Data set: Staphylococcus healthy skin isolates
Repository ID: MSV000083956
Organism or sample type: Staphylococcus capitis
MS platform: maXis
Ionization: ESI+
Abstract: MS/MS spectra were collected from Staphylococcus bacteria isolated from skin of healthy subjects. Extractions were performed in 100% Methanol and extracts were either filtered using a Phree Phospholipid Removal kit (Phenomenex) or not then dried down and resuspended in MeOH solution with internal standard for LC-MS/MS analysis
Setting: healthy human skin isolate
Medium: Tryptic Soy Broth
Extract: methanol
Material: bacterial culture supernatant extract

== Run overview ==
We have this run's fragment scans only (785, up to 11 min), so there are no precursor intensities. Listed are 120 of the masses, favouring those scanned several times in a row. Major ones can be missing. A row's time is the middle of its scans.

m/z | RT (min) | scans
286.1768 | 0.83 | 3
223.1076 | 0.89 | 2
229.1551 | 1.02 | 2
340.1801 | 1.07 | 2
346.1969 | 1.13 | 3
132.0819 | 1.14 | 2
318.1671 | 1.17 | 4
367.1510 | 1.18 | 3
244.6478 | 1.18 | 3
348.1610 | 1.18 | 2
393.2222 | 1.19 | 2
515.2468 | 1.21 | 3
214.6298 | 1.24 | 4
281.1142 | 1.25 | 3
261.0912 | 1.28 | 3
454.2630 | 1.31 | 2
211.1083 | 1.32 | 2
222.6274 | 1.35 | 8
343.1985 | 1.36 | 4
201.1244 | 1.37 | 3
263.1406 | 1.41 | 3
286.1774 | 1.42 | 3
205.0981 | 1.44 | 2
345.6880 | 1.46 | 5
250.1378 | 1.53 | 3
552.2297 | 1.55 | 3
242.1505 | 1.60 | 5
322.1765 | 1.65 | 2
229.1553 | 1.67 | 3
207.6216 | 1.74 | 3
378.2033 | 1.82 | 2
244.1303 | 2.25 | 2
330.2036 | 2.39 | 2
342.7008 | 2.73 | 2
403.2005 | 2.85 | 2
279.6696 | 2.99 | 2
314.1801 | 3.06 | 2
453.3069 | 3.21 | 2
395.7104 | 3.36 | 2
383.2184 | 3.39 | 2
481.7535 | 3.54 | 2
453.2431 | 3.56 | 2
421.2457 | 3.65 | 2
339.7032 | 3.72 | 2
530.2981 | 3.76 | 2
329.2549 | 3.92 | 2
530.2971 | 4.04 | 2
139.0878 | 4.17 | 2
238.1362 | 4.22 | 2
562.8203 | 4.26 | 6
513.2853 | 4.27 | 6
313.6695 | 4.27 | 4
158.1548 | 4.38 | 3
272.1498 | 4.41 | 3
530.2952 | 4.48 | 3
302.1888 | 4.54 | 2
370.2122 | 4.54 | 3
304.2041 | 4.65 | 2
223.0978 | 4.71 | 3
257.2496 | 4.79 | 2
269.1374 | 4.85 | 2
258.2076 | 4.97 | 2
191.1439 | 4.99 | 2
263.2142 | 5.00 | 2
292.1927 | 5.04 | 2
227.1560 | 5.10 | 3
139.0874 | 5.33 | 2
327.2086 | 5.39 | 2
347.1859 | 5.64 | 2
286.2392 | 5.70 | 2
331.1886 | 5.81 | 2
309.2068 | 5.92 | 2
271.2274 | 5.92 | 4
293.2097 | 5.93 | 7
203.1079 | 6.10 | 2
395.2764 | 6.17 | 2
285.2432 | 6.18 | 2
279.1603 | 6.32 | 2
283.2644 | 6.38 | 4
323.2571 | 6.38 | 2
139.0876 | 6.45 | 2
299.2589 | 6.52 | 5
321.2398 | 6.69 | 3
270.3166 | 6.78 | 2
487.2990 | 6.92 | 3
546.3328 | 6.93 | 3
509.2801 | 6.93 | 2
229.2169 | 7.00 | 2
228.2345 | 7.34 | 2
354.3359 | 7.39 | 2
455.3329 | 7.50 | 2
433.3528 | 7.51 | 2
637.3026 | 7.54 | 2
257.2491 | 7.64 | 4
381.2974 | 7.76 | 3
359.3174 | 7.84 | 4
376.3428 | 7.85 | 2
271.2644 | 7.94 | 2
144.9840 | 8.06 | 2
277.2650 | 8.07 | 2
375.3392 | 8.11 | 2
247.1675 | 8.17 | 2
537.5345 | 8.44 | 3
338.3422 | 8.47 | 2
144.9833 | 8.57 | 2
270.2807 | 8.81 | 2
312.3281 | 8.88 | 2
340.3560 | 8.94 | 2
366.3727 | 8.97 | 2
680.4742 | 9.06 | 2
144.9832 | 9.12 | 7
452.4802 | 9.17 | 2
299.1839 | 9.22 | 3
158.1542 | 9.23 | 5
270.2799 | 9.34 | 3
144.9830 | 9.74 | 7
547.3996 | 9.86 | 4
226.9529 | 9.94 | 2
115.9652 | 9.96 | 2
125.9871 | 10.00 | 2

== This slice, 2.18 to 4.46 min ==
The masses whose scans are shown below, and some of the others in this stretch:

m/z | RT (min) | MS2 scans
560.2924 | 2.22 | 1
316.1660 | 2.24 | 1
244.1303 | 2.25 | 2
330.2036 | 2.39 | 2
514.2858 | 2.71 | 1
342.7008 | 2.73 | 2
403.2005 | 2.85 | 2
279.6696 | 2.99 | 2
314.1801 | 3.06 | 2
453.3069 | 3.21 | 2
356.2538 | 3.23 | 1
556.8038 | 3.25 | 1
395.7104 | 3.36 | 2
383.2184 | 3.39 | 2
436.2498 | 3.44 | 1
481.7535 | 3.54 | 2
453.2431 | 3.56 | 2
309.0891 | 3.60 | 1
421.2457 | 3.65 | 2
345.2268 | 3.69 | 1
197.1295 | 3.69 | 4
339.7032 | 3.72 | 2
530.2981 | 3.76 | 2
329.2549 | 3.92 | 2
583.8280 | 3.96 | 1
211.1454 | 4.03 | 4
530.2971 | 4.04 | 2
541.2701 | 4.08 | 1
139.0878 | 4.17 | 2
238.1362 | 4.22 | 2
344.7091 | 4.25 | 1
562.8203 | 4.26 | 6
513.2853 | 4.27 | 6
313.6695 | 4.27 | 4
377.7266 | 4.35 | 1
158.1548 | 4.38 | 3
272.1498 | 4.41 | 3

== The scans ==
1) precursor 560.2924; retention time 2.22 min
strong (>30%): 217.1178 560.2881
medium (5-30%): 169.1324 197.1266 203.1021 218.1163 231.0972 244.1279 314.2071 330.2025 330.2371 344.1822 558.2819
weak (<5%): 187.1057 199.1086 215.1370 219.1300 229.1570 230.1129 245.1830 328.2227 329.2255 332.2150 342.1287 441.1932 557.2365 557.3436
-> Ion C24H42N5O10+, likely [M+H]+ of C24H41N5O10; structure open. Class: Polypeptides. A better scan would help confirm this.
Assigned peaks:
441.1932 = C19H29N4O8+ (C5H13NO2 lost)
344.1822 = C15H26N3O6+
330.2371 = C16H32N3O4+
329.2255 = C20H29N2O2+
314.2071 = C15H28N3O4+
244.1279 = C10H18N3O4+
231.0972 = C9H15N2O5+
230.1129 = C9H16N3O4+
218.1163 = C13H16NO2+
217.1178 = C9H17N2O4+
203.1021 = C8H15N2O4+
199.1086 = C9H15N2O3+
169.1324 = C9H17N2O+
Candidates for C24H41N5O10 [M+H]+, with the chance of each:
CCC(C)C(NC(=O)C(CCC(=O)O)NC(=O)C(N)C(C)O)C(=O)N1CCCC1C(=O)NC(C(=O)O)C(C)O (in silico) 0.11
CC(C)CC(NC(=O)C(CCC(=O)O)NC(=O)C(N)C(C)O)C(=O)N1CCCC1C(=O)NC(C(=O)O)C(C)O (in silico) 0.07
none of these 0.82

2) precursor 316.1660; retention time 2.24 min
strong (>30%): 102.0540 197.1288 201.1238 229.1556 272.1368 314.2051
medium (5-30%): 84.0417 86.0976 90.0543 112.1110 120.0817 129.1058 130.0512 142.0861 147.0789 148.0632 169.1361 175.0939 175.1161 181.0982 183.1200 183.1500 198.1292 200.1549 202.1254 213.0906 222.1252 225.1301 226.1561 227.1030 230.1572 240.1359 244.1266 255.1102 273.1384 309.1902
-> Small ions: 112.1110 C7H14N+, 102.0540 C4H8NO2+, 90.0543 C3H8NO2+, 86.0976 C5H12N+. Ranked ion formulas (unconfirmed): C17H22N3O3+, score 0.18.

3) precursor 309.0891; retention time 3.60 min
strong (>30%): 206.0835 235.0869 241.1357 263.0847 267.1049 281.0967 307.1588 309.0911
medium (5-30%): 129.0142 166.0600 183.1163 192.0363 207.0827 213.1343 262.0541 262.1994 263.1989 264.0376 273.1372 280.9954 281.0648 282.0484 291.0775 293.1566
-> Losses from the precursor: H2O to 291.0775, CO to 281.0967, CH2O2 to 263.0847, C2H2O3 to 235.0869.

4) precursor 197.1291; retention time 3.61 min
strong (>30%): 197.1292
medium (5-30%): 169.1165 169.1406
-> Ion formula probably C10H17N2O2+. A better scan would help confirm this.

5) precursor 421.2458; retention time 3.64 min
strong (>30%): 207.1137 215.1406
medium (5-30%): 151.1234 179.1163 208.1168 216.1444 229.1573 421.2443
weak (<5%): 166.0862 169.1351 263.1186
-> Ion C21H33N4O5+, likely [M+H]+ of C21H32N4O5; structure open. Class: Carboxylic acids and derivatives.
Assigned peaks:
421.2443 = C21H33N4O5+ precursor
229.1573 = C16H21O+ (C5H12N4O4 lost)
207.1137 = C11H15N2O2+
179.1163 = C10H15N2O+
151.1234 = C9H15N2+

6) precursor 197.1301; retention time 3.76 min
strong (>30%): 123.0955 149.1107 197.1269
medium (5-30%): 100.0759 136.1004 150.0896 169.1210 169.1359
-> Ion formula probably C10H17N2O2+. A better scan would help confirm this.

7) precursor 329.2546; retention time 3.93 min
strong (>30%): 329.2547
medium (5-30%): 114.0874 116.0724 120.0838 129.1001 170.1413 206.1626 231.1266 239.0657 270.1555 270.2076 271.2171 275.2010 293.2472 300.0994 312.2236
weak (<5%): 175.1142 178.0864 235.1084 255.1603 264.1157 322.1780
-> The ion is C16H33N4O3+. A better scan would help confirm this.

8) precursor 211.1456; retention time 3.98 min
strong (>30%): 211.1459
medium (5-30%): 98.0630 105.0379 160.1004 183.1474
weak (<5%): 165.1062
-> Ion C11H19N2O2+, likely [M+H]+ of C11H18N2O2; structure open. A better scan would help confirm this.
Assigned peaks:
211.1459 = C11H19N2O2+ precursor
183.1474 = C10H19N2O+ (CO lost)
Candidates for C11H18N2O2 [M+H]+, with the chance of each:
Cyclo(proline-leucine), CC(C)CC1NC(=O)C2CCCN2C1=O 0.28
CCCCC1NC(=O)C2CCCN2C1=O 0.05
none of these 0.67

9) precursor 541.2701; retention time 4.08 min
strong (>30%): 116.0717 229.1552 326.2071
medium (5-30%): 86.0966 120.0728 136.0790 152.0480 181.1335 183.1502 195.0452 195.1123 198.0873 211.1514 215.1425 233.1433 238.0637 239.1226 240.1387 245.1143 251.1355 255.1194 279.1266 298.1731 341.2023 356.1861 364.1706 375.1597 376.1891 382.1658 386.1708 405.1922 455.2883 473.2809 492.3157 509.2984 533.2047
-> Small ions: 116.0717 C5H10NO2+, 86.0966 C5H12N+. Ranked ion formulas (unconfirmed): C21H41N4O12+, score 0.09.

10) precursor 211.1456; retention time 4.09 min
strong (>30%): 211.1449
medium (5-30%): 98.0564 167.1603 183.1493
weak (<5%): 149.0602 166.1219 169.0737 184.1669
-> The ion is C11H19N2O2+. A better scan would help confirm this.

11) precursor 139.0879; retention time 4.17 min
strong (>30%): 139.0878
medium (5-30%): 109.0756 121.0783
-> The ion is C7H11N2O+. A better scan would help confirm this.

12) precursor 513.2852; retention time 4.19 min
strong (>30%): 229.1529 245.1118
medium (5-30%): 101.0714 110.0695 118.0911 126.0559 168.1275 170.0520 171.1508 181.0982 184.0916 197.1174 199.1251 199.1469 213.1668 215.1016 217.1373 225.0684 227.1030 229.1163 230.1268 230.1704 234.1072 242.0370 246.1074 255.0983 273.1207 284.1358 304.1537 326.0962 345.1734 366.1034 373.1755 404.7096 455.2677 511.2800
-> Small ions: 171.1508 C9H19N2O+, 101.0714 C4H9N2O+.

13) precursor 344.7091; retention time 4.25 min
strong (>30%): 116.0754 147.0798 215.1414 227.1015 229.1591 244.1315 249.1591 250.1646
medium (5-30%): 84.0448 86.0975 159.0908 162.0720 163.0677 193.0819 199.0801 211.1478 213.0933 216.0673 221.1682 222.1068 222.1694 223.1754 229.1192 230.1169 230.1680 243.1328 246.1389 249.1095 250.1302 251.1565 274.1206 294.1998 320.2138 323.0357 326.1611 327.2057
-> Small ions: 86.0975 C5H12N+, 84.0448 C4H6NO+. Often a marker: 86.0975 (leucine or isoleucine immonium); isomers are possible.

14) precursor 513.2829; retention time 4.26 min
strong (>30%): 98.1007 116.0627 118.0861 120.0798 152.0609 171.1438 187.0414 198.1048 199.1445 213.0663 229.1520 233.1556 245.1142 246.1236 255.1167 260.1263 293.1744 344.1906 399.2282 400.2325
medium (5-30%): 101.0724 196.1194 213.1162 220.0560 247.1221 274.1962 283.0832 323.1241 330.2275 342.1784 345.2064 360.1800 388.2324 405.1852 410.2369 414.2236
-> Small ions: 118.0861 C5H12NO2+, 101.0724 C4H9N2O+.

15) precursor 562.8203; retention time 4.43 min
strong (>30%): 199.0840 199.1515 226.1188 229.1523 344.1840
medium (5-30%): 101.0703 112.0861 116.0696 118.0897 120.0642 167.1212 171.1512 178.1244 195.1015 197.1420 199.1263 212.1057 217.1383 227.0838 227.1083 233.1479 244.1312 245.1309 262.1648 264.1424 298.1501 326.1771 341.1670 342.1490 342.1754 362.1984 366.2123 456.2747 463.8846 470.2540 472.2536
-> Small ions: 120.0642 C4H10NO3+, 116.0696 C5H10NO2+, 101.0703 C4H9N2O+.

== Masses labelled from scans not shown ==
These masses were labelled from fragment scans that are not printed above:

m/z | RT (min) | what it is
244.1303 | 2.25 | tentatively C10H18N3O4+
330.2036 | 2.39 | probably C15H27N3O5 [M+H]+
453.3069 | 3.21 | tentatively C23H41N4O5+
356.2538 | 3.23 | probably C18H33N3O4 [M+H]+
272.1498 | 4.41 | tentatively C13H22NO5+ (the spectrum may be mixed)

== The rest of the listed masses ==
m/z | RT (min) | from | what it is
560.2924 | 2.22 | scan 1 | probably C24H41N5O10 [M+H]+
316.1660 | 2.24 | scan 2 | unknown
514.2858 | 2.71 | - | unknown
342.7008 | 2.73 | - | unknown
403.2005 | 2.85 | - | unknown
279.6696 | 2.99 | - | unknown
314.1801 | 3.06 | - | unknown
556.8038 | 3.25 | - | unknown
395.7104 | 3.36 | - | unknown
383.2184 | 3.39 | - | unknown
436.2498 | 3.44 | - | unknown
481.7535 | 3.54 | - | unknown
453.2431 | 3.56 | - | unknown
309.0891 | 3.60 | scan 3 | unknown
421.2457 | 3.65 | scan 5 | probably C21H32N4O5 [M+H]+
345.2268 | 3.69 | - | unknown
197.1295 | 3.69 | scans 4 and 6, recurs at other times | tentatively C10H17N2O2+ (perhaps background, or a peak's tail)
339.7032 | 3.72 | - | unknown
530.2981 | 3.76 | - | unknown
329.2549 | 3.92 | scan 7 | probably C16H33N4O3+
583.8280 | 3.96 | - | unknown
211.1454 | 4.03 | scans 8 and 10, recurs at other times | probably C11H18N2O2 [M+H]+ (perhaps background, or a peak's tail)
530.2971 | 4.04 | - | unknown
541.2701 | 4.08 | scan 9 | unknown
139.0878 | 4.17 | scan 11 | probably C7H11N2O+
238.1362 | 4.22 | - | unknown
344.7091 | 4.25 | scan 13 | unknown
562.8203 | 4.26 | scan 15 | unknown
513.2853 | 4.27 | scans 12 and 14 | unknown
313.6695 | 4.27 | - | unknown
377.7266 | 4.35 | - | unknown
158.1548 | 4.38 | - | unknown